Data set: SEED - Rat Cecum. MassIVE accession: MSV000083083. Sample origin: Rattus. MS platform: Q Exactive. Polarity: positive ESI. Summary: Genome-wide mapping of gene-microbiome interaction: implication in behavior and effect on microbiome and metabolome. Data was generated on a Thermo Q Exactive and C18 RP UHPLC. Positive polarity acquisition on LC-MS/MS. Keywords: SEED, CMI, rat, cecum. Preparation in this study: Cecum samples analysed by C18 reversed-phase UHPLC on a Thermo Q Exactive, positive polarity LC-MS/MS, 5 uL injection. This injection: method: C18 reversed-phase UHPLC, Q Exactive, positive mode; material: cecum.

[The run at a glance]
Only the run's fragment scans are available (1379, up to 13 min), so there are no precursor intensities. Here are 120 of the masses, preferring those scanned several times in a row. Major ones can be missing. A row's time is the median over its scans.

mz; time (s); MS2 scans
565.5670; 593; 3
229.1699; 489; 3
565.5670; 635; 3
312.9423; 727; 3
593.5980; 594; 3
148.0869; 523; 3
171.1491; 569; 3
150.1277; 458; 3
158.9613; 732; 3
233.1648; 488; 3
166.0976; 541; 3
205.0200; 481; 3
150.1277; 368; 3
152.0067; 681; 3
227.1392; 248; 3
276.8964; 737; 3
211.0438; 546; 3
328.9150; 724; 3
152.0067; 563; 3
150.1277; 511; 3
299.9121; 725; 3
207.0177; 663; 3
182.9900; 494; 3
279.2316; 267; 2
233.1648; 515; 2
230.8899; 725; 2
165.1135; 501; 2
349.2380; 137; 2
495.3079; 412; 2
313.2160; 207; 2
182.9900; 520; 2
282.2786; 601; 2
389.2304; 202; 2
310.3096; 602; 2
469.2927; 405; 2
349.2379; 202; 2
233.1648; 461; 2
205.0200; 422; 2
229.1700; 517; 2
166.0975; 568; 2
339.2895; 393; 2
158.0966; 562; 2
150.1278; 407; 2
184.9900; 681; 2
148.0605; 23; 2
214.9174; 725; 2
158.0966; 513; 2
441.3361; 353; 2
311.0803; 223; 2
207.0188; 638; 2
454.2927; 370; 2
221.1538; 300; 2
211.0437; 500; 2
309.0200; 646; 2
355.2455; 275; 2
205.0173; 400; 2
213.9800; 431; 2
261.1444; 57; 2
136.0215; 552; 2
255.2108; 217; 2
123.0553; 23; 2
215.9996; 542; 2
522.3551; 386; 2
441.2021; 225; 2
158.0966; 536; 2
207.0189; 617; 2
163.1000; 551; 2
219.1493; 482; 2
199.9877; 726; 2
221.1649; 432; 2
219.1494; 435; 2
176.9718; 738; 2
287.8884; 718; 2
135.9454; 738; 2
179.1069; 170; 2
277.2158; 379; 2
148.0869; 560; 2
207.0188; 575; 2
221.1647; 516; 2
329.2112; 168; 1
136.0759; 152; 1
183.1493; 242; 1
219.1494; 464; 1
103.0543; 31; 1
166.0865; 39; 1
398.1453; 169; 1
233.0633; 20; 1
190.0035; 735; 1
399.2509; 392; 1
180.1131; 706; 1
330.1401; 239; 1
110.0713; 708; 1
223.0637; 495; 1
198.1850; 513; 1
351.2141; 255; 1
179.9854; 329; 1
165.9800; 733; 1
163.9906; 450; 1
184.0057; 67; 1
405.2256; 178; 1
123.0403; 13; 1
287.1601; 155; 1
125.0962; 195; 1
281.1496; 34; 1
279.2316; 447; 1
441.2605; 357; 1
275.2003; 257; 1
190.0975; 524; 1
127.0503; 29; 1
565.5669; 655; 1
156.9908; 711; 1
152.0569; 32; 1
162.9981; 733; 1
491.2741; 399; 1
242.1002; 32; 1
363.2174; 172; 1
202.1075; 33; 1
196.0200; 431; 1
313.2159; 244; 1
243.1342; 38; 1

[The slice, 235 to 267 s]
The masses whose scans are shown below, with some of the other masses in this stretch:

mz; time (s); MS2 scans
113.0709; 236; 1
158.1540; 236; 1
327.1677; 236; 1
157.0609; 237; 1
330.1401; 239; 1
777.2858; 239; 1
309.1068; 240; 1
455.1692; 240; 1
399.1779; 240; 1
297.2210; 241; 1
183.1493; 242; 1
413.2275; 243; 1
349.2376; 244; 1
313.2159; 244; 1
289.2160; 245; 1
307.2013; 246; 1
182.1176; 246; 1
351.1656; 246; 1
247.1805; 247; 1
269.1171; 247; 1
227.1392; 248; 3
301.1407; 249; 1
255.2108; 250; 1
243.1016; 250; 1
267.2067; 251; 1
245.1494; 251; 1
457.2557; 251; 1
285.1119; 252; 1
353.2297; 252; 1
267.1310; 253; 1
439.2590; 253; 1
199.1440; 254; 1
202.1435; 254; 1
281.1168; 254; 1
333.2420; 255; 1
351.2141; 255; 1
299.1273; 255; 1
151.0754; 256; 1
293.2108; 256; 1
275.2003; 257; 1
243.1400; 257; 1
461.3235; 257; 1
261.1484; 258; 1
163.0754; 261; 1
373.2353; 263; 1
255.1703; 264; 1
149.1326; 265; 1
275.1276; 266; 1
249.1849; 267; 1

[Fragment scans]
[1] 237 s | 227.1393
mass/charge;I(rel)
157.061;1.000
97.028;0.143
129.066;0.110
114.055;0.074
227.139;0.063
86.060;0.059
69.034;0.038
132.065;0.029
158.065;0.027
[M+H]+ of C11H18N2O3, probably pentobarbital, CCCC(C)C1(CC)C(=O)NC(=O)NC1=O. Likely class: Azolidines.
Peak assignments:
  86.060 = C4H8NO+ loss of C7H11NO2
  97.028 = C5H5O2+ loss of C6H14N2O
  114.055 = C5H8NO2+ loss of C6H11NO
  129.066 = C5H9N2O2+ loss of C6H10O
  157.061 = C6H9N2O3+ from *C1(CC)C(=O)NC(=O)NC1=O
  227.139 = precursor
Structure candidates for C11H18N2O3 [M+H]+, most likely first:
  pentobarbital, CCCC(C)C1(CC)C(=O)NC(=O)NC1=O (74%)
  something else (26%)

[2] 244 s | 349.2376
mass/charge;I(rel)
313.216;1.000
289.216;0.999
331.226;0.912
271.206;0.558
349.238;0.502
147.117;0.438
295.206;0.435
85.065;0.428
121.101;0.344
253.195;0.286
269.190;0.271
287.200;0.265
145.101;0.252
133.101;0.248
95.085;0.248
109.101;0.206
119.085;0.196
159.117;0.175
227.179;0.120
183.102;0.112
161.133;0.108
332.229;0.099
Likely formula C21H32O4 ([M+H]+, ion C21H33O4+). Likely class: Steroids and steroid derivatives.
Peak assignments:
  85.065 = C5H9O+
  95.085 = C7H11+
  109.101 = C8H13+
  119.085 = C9H11+
  121.101 = C9H13+
  133.101 = C10H13+
  145.101 = C11H13+
  147.117 = C11H15+
  159.117 = C12H15+ loss of C9H18O4
  161.133 = C12H17+ loss of C9H16O4
  183.102 = C10H15O3+ loss of C11H18O
  227.179 = C17H23+ loss of C4H10O4
  253.195 = C19H25+
  269.190 = C19H25O+
  271.206 = C19H27O+ loss of C2H6O3
  287.200 = C19H27O2+ loss of C2H6O2
  289.216 = C19H29O2+ loss of C2H4O2
  295.206 = C21H27O+ loss of 3 H2O
  313.216 = C21H29O2+ loss of 2 H2O
  331.226 = C21H31O3+ loss of H2O
  349.238 = precursor
Structure candidates for C21H32O4 [M+H]+, most likely first:
  CC(=O)C1(O)CCC2C3CCC4CC(O)CCC4(C)C3C(=O)CC21C (35%)
  CC(=O)C1CCC2C3CCC4CC(O)C(O)CC4(C)C3C(=O)CC12C (9%)
  Alfadolone, CC12CC(=O)C3C(CCC4CC(O)CCC43C)C1CCC2C(=O)CO (8%)
  CC(=O)C1CCC2C3CCC4CC(=O)C(O)(O)CC4(C)C3CCC12C (4%)
  CC(=O)C1CCC2C3CCC4CC5(O)CCC4(C)C3(O5)C(O)CC12C (3%)
  something else (41%)

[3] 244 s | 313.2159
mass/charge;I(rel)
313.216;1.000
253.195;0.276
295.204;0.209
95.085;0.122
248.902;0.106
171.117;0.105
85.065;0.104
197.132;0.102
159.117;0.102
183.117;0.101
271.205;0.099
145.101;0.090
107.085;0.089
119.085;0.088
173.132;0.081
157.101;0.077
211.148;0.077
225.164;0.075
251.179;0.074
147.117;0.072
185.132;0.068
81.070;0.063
Appears at about the same time as scan 2, and the two masses fit one molecule, C21H32O4, as [M+H]+ there and [M+H-2H2O]+ here. The ion is then C21H29O2+.
Peak assignments:
  81.070 = C6H9+
  85.065 = C5H9O+
  95.085 = C7H11+
  107.085 = C8H11+
  119.085 = C9H11+ loss of C12H18O2
  145.101 = C11H13+ loss of C10H16O2
  147.117 = C11H15+ loss of C10H14O2
  157.101 = C12H13+ loss of C9H16O2
  159.117 = C12H15+ loss of C9H14O2
  171.117 = C13H15+ loss of C8H14O2
  173.132 = C13H17+ loss of C8H12O2
  183.117 = C14H15+ loss of C7H14O2
  185.132 = C14H17+ loss of C7H12O2
  197.132 = C15H17+ loss of C6H12O2
  211.148 = C16H19+ loss of C5H10O2
  225.164 = C17H21+ loss of C4H8O2
  251.179 = C19H23+ loss of C2H6O2
  253.195 = C19H25+ loss of C2H4O2
  271.205 = C19H27O+ loss of C2H2O
  313.216 = precursor

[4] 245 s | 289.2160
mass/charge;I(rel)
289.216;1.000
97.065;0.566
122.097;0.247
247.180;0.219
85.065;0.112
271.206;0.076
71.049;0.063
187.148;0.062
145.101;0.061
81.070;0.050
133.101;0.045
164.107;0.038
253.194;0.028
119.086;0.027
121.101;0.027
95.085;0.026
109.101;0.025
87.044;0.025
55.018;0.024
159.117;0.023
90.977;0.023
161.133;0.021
Likely formula C19H28O2 ([M+H]+, ion C19H29O2+).
Peak assignments:
  55.018 = C3H3O+
  71.049 = C4H7O+
  81.070 = C6H9+
  85.065 = C5H9O+
  87.044 = C4H7O2+
  95.085 = C7H11+ loss of C12H18O2
  97.065 = C6H9O+ loss of C13H20O
  109.101 = C8H13+ loss of C11H16O2
  119.086 = C9H11+ loss of C10H18O2
  121.101 = C9H13+ loss of C10H16O2
  133.101 = C10H13+ loss of C9H16O2
  145.101 = C11H13+ loss of C8H16O2
  159.117 = C12H15+ loss of C7H14O2
  187.148 = C14H19+ loss of C5H10O2
  253.194 = C19H25+ loss of 2 H2O
  271.206 = C19H27O+ loss of H2O
  289.216 = precursor
Structure candidates for C19H28O2 [M+H]+, most likely first:
  CC(=O)C1(C)CCC2C(CCC3=CC(=O)CCC32C)C1C (9%)
  CC12CCC3C(CCC4CCC(=O)CC43C)C1CCC2=O (5%)
  17beta-hydroxy-5-androsten-3-one, CC12CCC(=O)CC1=CCC1C2CCC2(C)C(O)CCC12 (4%)
  something else (82%)

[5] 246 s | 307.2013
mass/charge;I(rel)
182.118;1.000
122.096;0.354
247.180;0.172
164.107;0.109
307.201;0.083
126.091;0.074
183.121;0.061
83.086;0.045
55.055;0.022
Best ion formula, uncertain: C17H27N2O3+.
Peak assignments:
  83.086 = C6H11+
  122.096 = C8H12N+ loss of C9H15NO3
  126.091 = C7H12NO+ loss of C10H15NO2
  164.107 = C10H14NO+ loss of C7H13NO2
  182.118 = C10H16NO2+ loss of C7H11NO
  247.180 = C15H23N2O+ loss of C2H4O2
  307.201 = precursor

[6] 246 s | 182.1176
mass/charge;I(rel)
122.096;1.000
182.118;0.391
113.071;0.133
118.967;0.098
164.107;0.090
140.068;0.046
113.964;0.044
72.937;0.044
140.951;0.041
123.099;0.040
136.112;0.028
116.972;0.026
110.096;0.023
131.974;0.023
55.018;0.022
Likely formula C10H15NO2 ([M+H]+, ion C10H16NO2+).
Peak assignments:
  122.096 = C8H12N+ loss of C2H4O2
  164.107 = C10H14NO+ loss of H2O
  182.118 = precursor

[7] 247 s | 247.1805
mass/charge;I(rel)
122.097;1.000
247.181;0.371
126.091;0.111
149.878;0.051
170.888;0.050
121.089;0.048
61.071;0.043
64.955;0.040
The ion is C15H23N2O+.
Peak assignments:
  122.097 = C8H12N+ loss of C7H11NO
  126.091 = C7H12NO+ loss of C8H11N
  247.181 = precursor

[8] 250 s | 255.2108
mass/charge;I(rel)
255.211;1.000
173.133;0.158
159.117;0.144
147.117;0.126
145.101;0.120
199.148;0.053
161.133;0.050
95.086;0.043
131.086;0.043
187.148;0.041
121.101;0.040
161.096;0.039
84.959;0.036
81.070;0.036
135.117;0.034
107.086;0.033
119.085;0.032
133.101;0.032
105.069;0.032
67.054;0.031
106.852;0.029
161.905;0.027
The ion is C19H27+. Likely class: Steroids and steroid derivatives.
Peak assignments:
  67.054 = C5H7+ loss of C14H20
  81.070 = C6H9+ loss of C13H18
  95.086 = C7H11+ loss of C12H16
  105.069 = C8H9+ loss of C11H18
  107.086 = C8H11+ loss of C11H16
  119.085 = C9H11+ loss of C10H16
  121.101 = C9H13+ loss of C10H14
  131.086 = C10H11+ loss of C9H16
  133.101 = C10H13+ loss of C9H14
  135.117 = C10H15+ loss of C9H12
  145.101 = C11H13+ loss of C8H14
  147.117 = C11H15+ loss of C8H12
  159.117 = C12H15+ loss of C7H12
  161.133 = C12H17+ loss of C7H10
  173.133 = C13H17+ loss of C6H10
  187.148 = C14H19+ loss of C5H8
  199.148 = C15H19+ loss of C4H8
  255.211 = precursor
Structure candidates for C19H30O2 [M+H-2H2O]+, most likely first:
  CC12C=CCC1C1C(O)CC3CC(O)CCC3(C)C1CC2 (10%)
  something else (90%)

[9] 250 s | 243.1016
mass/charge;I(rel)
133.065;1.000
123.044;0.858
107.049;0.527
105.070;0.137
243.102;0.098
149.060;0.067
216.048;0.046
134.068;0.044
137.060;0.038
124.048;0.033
Putatively Equol (C15H14O3, [M+H]+): C1c2ccc(O)cc2OCC1c1ccc(O)cc1 A positional isomer or stereoisomer could give the same spectrum. Belongs to Isoflavonoids.
Peak assignments:
  105.070 = C8H9+ loss of C7H6O3
  107.049 = C7H7O+ hydroxybenzyl
  123.044 = C7H7O2+ loss of C8H8O
  133.065 = C9H9O+ loss of C6H6O2
  137.060 = C8H9O2+ loss of C7H6O
  149.060 = C9H9O2+ from *C1COc2cc(O)ccc2C1
  243.102 = precursor

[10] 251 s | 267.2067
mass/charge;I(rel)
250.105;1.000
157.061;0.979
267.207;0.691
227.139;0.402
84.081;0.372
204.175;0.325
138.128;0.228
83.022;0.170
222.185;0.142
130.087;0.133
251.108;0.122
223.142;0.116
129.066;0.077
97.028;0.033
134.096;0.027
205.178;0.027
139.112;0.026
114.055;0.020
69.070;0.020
The ion is C15H27N2O2+. A better scan would help confirm this.

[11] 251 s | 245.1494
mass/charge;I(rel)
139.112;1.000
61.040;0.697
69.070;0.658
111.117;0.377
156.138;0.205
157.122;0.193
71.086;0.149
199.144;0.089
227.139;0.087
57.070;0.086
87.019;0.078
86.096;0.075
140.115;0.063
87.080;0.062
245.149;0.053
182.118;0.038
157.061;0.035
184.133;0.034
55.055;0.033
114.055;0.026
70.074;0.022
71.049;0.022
[M+H]+ of C11H20N2O4; best candidate, uncertain: 2-(carbamoylcarbamoyl)-2-ethyl-3-methylhexanoic acid, CCCC(C)C(CC)(C(=O)O)C(=O)NC(N)=O. Likely class: Carboxylic acids and derivatives.
Peak assignments:
  57.070 = C4H9+ loss of C7H12N2O4
  69.070 = C5H9+ loss of C6H12N2O4
  71.086 = C5H11+ loss of C6H10N2O4
  86.096 = C5H12N+ loss of C6H9NO4
  87.019 = C2H3N2O2+ loss of C9H18O2
  87.080 = C5H11O+ loss of C6H10N2O3
  111.117 = C8H15+ loss of C3H6N2O4
  139.112 = C9H15O+ loss of C2H6N2O3
  156.138 = C9H18NO+ loss of C2H3NO3
  157.122 = C9H17O2+ loss of C2H4N2O2
  199.144 = C10H19N2O2+ loss of CH2O2
  227.139 = C11H19N2O3+ loss of H2O
  245.149 = precursor
Structure candidates for C11H20N2O4 [M+H]+, most likely first:
  2-(carbamoylcarbamoyl)-2-ethyl-3-methylhexanoic acid, CCCC(C)C(CC)(C(=O)O)C(=O)NC(N)=O (67%)
  something else (33%)

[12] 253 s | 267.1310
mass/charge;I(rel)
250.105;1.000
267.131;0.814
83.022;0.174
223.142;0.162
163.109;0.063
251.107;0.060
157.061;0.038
Appears at about the same time as scan 11, and the two masses fit one molecule, C11H20N2O4, as [M+H]+ there and [M+Na]+ here. That would make the ion C11H20N2NaO4+.
Peak assignments:
  163.109 = C9H16NaO+ loss of C2H4N2O3
  223.142 = C10H20N2NaO2+ loss of CO2
  250.105 = C11H17NNaO4+ loss of NH3
  267.131 = precursor
Structure candidates for C11H20N2O4 [M+Na]+, most likely first:
  2-(carbamoylcarbamoyl)-2-ethyl-3-methylhexanoic acid, CCCC(C)C(CC)(C(=O)O)C(=O)NC(N)=O (25%)
  something else (75%)

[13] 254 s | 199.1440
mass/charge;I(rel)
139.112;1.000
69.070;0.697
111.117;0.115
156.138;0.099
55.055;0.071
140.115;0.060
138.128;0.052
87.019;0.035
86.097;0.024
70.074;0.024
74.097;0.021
The ion is C10H19N2O2+.
Peak assignments:
  55.055 = C4H7+ loss of C6H12N2O2
  69.070 = C5H9+ loss of C5H10N2O2
  111.117 = C8H15+ loss of C2H4N2O2
  138.128 = C9H16N+ loss of CH3NO2
  139.112 = C9H15O+ loss of CH4N2O
  156.138 = C9H18NO+ loss of HNCO

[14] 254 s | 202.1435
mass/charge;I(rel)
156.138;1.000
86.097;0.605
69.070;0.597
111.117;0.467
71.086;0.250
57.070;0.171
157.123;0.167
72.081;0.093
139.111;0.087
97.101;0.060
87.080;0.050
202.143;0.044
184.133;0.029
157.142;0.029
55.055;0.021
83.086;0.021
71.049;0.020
Likely formula C10H19NO3 ([M+H]+, ion C10H20NO3+).
Peak assignments:
  57.070 = C4H9+ loss of C6H11NO3
  69.070 = C5H9+ loss of C5H11NO3
  71.086 = C5H11+ loss of C5H9NO3
  72.081 = C4H10N+ loss of C6H10O3
  86.097 = C5H12N+ loss of C5H8O3
  87.080 = C5H11O+ loss of C5H9NO2
  97.101 = C7H13+ loss of C3H7NO3
  111.117 = C8H15+ loss of C2H5NO3
  139.111 = C9H15O+ loss of CH5NO2
  156.138 = C9H18NO+ loss of CH2O2
  157.123 = C9H17O2+ loss of CH3NO
  202.143 = precursor

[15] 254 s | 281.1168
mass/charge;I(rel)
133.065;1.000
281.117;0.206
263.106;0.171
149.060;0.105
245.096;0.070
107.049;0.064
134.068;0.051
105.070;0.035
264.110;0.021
The ion is C18H17O3+. Likely class: Furanoid lignans.
Peak assignments:
  107.049 = C7H7O+ loss of C11H10O2
  133.065 = C9H9O+ loss of C9H8O2
  149.060 = C9H9O2+ loss of C9H8O
  245.096 = C18H13O+ loss of 2 H2O
  263.106 = C18H15O2+ loss of H2O
  281.117 = precursor

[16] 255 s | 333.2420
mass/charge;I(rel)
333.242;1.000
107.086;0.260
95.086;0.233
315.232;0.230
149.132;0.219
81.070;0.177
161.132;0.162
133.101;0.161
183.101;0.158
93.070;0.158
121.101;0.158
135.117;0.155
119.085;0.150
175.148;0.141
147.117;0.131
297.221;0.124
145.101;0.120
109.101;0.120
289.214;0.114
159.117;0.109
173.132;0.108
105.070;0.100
The ion is C21H33O3+. Likely class: Steroids and steroid derivatives.
Peak assignments:
  81.070 = C6H9+
  93.070 = C7H9+
  95.086 = C7H11+
  105.070 = C8H9+
  107.086 = C8H11+
  109.101 = C8H13+
  119.085 = C9H11+
  121.101 = C9H13+
  133.101 = C10H13+
  135.117 = C10H15+ loss of C11H18O3
  145.101 = C11H13+ loss of C10H20O3
  147.117 = C11H15+ loss of C10H18O3
  149.132 = C11H17+ loss of C10H16O3
  159.117 = C12H15+ loss of C9H18O3
  161.132 = C12H17+ loss of C9H16O3
  173.132 = C13H17+ loss of C8H16O3
  175.148 = C13H19+ loss of C8H14O3
  183.101 = C10H15O3+ loss of C11H18
  297.221 = C21H29O+ loss of 2 H2O
  315.232 = C21H31O2+ loss of H2O
  333.242 = precursor

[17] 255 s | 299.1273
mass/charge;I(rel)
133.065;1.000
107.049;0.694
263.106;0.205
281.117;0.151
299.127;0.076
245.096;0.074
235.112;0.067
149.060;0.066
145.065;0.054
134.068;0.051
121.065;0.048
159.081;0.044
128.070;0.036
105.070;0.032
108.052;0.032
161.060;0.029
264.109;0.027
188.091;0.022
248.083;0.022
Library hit: Enterolactone; C18H18O4; [M+H]+; O=C1OCC(Cc2cccc(O)c2)C1Cc1cccc(O)c1. (Lignans, neolignans and related compounds > Furanoid lignans).
Peak assignments:
  105.070 = C8H9+ loss of C10H10O4
  107.049 = C7H7O+ from *Cc1cccc(O)c1
  121.065 = C8H9O+ loss of C10H10O3
  133.065 = C9H9O+ loss of C9H10O3
  145.065 = C10H9O+ loss of C8H10O3
  149.060 = C9H9O2+ loss of C9H10O2
  159.081 = C11H11O+ loss of C7H8O3
  161.060 = C10H9O2+ loss of C8H10O2
  235.112 = C17H15O+ loss of CH2O2 + H2O
  245.096 = C18H13O+ loss of 3 H2O
  263.106 = C18H15O2+ loss of 2 H2O
  281.117 = C18H17O3+ loss of H2O
  299.127 = precursor

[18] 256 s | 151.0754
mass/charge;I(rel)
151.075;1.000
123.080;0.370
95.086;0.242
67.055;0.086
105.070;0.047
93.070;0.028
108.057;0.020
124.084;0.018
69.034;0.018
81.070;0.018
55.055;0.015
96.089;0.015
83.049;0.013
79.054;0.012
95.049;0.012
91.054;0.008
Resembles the [M+H]+ spectrum of 4-Methylcatechol (Cc1ccc(O)c(O)c1, m/z 125.0597); the precursor differs by +C2H2. Likely C9H10O2, observed as [M+H]+. Suggests C2H2 more (two carbons and a double bond). The scaffold is a hypothesis.
Peak assignments:
  55.055 = C4H7+ loss of C5H4O2
  67.055 = C5H7+ loss of C4H4O2
  69.034 = C4H5O+ loss of C5H6O
  79.054 = C6H7+ loss of C3H4O2
  81.070 = C6H9+ loss of C3H2O2
  83.049 = C5H7O+ loss of C4H4O
  93.070 = C7H9+ loss of C2H2O2
  95.049 = C6H7O+ loss of C3H4O
  95.086 = C7H11+ loss of C2O2
  105.070 = C8H9+ loss of CH2O2
  123.080 = C8H11O+ loss of CO
  151.075 = precursor

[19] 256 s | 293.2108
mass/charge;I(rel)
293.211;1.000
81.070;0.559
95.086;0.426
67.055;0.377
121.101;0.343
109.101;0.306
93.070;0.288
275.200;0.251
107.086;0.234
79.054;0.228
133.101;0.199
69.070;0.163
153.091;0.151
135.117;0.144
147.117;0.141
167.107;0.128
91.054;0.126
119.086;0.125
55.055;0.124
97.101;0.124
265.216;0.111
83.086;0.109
The ion is C18H29O3+. Likely class: Fatty Acyls.
Peak assignments:
  55.055 = C4H7+
  67.055 = C5H7+
  69.070 = C5H9+
  79.054 = C6H7+
  81.070 = C6H9+
  83.086 = C6H11+
  91.054 = C7H7+
  93.070 = C7H9+
  95.086 = C7H11+ loss of C11H18O3
  97.101 = C7H13+ loss of C11H16O3
  107.086 = C8H11+ loss of C10H18O3
  109.101 = C8H13+ loss of C10H16O3
  119.086 = C9H11+ loss of C9H18O3
  121.101 = C9H13+ loss of C9H16O3
  133.101 = C10H13+ loss of C8H16O3
  135.117 = C10H15+ loss of C8H14O3
  147.117 = C11H15+ loss of C7H14O3
  153.091 = C9H13O2+ loss of C9H16O
  167.107 = C10H15O2+ loss of C8H14O
  265.216 = C17H29O2+ loss of CO
  275.200 = C18H27O2+ loss of H2O
  293.211 = precursor

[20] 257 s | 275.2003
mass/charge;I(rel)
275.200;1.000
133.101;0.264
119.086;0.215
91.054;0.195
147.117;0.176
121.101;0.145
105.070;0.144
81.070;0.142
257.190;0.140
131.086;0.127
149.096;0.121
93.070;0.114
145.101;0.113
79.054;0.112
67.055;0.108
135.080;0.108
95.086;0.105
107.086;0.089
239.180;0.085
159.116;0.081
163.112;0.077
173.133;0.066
The ion is C18H27O2+. Likely class: Fatty Acyls.
Peak assignments:
  67.055 = C5H7+
  79.054 = C6H7+ loss of C12H20O2
  81.070 = C6H9+ loss of C12H18O2
  91.054 = C7H7+ loss of C11H20O2
  93.070 = C7H9+ loss of C11H18O2
  95.086 = C7H11+ loss of C11H16O2
  105.070 = C8H9+ loss of C10H18O2
  107.086 = C8H11+ loss of C10H16O2
  119.086 = C9H11+ loss of C9H16O2
  121.101 = C9H13+ loss of C9H14O2
  131.086 = C10H11+ loss of C8H16O2
  133.101 = C10H13+ loss of C8H14O2
  135.080 = C9H11O+ loss of C9H16O
  145.101 = C11H13+ loss of C7H14O2
  147.117 = C11H15+ loss of C7H12O2
  149.096 = C10H13O+ loss of C8H14O
  159.116 = C12H15+ loss of C6H12O2
  163.112 = C11H15O+ loss of C7H12O
  173.133 = C13H17+ loss of C5H10O2
  239.180 = C18H23+ loss of 2 H2O
  257.190 = C18H25O+ loss of H2O
  275.200 = precursor

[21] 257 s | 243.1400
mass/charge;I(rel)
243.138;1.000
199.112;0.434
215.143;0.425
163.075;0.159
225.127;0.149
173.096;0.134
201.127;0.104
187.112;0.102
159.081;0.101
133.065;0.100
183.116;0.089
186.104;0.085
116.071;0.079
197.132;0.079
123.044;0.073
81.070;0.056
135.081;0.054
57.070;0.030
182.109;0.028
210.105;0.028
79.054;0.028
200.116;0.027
The ion is C16H19O2+.
Peak assignments:
  57.070 = C4H9+ loss of C12H10O2
  79.054 = C6H7+ loss of C10H12O2
  81.070 = C6H9+ loss of C10H10O2
  123.044 = C7H7O2+ loss of C9H12
  133.065 = C9H9O+ loss of C7H10O
  135.081 = C9H11O+ loss of C7H8O
  159.081 = C11H11O+ loss of C5H8O
  163.075 = C10H11O2+ loss of C6H8
  173.096 = C12H13O+ loss of C4H6O
  183.116 = C14H15+ loss of C2H4O2
  186.104 = C13H14O+•
  187.112 = C13H15O+ loss of C3H4O
  197.132 = C15H17+ loss of CH2O2
  199.112 = C14H15O+ loss of C2H4O
  201.127 = C14H17O+ loss of C2H2O
  215.143 = C15H19O+ loss of CO
  225.127 = C16H17O+ loss of H2O
  243.138 = precursor

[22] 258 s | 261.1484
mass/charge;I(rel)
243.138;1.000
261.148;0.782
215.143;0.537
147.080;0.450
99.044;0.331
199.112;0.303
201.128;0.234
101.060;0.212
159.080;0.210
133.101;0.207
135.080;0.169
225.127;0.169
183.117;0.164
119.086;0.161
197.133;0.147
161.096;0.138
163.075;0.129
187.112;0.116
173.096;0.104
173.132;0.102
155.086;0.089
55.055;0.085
Likely formula C16H20O3 ([M+H]+, ion C16H21O3+).
Peak assignments:
  55.055 = C4H7+
  99.044 = C5H7O2+ loss of C11H14O
  101.060 = C5H9O2+ loss of C11H12O
  119.086 = C9H11+ loss of C7H10O3
  133.101 = C10H13+ loss of C6H8O3
  135.080 = C9H11O+ loss of C7H10O2
  147.080 = C10H11O+ loss of C6H10O2
  155.086 = C12H11+ loss of C4H10O3
  159.080 = C11H11O+ loss of C5H10O2
  161.096 = C11H13O+ loss of C5H8O2
  163.075 = C10H11O2+ loss of C6H10O
  173.096 = C12H13O+ loss of C4H8O2
  173.132 = C13H17+ loss of C3H4O3
  183.117 = C14H15+ loss of C2H6O3
  187.112 = C13H15O+ loss of C3H6O2
  197.133 = C15H17+ loss of CH2O2 + H2O
  199.112 = C14H15O+ loss of C2H6O2
  201.128 = C14H17O+ loss of C2H4O2
  215.143 = C15H19O+ loss of CH2O2
  225.127 = C16H17O+ loss of 2 H2O
  243.138 = C16H19O2+ loss of H2O
  261.148 = precursor
Structure candidates, most likely first:
  CC(O)C=CC1C=CC(=O)C1=CCCCCCC(=O)O as [M+H-H2O]+ (7%)
  CC=CCC1C=CC(=O)C1=CCC1CCCC(=O)O1 as [M+H]+ (5%)
  something else (88%)

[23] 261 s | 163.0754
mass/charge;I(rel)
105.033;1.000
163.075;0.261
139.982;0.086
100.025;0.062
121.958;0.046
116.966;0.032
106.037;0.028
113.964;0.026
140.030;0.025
The ion is C10H11O2+.
Peak assignments:
  105.033 = C7H5O+ loss of C3H6O
  163.075 = precursor
Structure candidates, most likely first:
  3-hydroxypropyl benzoate, O=C(OCCCO)c1ccccc1 as [M+H-H2O]+ (5%)
  Benzoylacetone, CC(=O)CC(=O)c1ccccc1 as [M+H]+ (5%)
  Allyl benzoate, C=CCOC(=O)c1ccccc1 as [M+H]+ (4%)
  something else (86%)

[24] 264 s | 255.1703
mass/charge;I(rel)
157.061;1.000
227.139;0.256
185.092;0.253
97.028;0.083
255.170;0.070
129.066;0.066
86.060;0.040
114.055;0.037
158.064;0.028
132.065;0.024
Likely formula C13H22N2O3 ([M+H]+, ion C13H23N2O3+). Likely class: Diazines.
Peak assignments:
  97.028 = C5H5O2+ loss of C8H18N2O
  129.066 = C5H9N2O2+ loss of C8H14O
  157.061 = C6H9N2O3+ loss of C7H14
  185.092 = C8H13N2O3+ loss of C5H10
  227.139 = C11H19N2O3+ loss of C2H4
  255.170 = precursor
Structure candidates for C13H22N2O3 [M+H]+, most likely first:
  1,5-diethyl-5-pentan-2-yl-1,3-diazinane-2,4,6-trione, CCCC(C)C1(CC)C(=O)NC(=O)N(CC)C1=O (13%)
  5,5-diethyl-1-pentan-3-yl-1,3-diazinane-2,4,6-trione, CCC(CC)N1C(=O)NC(=O)C(CC)(CC)C1=O (4%)
  something else (83%)

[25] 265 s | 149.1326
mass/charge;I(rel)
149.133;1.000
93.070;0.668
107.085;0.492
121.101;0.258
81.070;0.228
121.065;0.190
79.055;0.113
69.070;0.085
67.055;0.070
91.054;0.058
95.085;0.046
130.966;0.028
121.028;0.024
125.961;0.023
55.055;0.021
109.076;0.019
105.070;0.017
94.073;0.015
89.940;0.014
The ion is C11H17+.
Peak assignments:
  67.055 = C5H7+ loss of C6H10
  69.070 = C5H9+ loss of C6H8
  79.055 = C6H7+ loss of C5H10
  81.070 = C6H9+ loss of C5H8
  91.054 = C7H7+ loss of C4H10
  93.070 = C7H9+ loss of C4H8
  95.085 = C7H11+ loss of C4H6
  107.085 = C8H11+ loss of C3H6
  121.101 = C9H13+ loss of C2H4
  149.133 = precursor

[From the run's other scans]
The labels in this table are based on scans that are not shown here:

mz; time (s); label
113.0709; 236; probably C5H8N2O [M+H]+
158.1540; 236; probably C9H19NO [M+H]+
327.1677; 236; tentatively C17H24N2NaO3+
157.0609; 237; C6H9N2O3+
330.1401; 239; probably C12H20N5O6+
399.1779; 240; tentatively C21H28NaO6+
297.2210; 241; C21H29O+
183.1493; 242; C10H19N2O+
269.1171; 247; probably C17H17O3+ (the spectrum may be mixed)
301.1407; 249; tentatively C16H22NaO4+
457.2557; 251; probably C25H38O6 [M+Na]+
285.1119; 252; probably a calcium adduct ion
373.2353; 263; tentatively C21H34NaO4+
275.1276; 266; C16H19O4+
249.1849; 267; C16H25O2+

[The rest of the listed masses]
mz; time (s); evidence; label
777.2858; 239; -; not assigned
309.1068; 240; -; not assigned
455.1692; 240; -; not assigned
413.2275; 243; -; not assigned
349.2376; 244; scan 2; probably C21H32O4 [M+H]+
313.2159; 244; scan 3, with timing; probably [M+H-2H2O]+ of the molecule that gives 349.2376 (C21H32O4)
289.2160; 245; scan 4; probably C19H28O2 [M+H]+
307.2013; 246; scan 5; tentatively C17H27N2O3+
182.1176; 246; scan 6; probably C10H15NO2 [M+H]+
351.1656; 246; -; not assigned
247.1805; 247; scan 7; C15H23N2O+
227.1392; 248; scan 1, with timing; likely pentobarbital, C11H18N2O3 [M+H]+, though it may just be [M+H-H2O]+ of the molecule that gives 245.1494 (C11H20N2O4)
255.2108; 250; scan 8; C19H27+
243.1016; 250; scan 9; putatively Equol, C15H14O3 [M+H]+
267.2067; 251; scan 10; probably C15H27N2O2+
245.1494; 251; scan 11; tentatively 2-(carbamoylcarbamoyl)-2-ethyl-3-methylhexanoic acid, C11H20N2O4 [M+H]+
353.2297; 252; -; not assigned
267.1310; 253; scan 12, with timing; probably [M+Na]+ of the molecule that gives 245.1494 (C11H20N2O4)
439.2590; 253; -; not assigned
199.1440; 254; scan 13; C10H19N2O2+
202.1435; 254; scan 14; probably C10H19NO3 [M+H]+
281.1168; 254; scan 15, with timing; probably [M+H-H2O]+ of the molecule that gives 299.1273 (putatively Enterolactone)
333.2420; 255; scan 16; C21H33O3+
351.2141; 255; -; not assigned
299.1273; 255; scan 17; putatively Enterolactone, C18H18O4 [M+H]+
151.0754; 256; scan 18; probably C9H10O2 [M+H]+
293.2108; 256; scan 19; C18H29O3+
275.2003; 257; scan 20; C18H27O2+
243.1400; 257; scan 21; C16H19O2+
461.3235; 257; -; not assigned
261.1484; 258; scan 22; probably C16H20O3 [M+H]+
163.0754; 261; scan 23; C10H11O2+
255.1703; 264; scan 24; probably C13H22N2O3 [M+H]+
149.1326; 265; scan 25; C11H17+

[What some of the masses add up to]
- At 244 s, 2 masses probably come from one molecule, C21H32O4: 349.2376 [M+H]+ and 313.2159 [M+H-2H2O]+.
- At 251 s, 2 masses probably come from one molecule, tentatively 2-(carbamoylcarbamoyl)-2-ethyl-3-methylhexanoic acid (C11H20N2O4): 245.1494 [M+H]+ and 267.1310 [M+Na]+.
- At 255 s, 2 masses probably come from one molecule, putatively Enterolactone (C18H18O4): 299.1273 [M+H]+ and 281.1168 [M+H-H2O]+.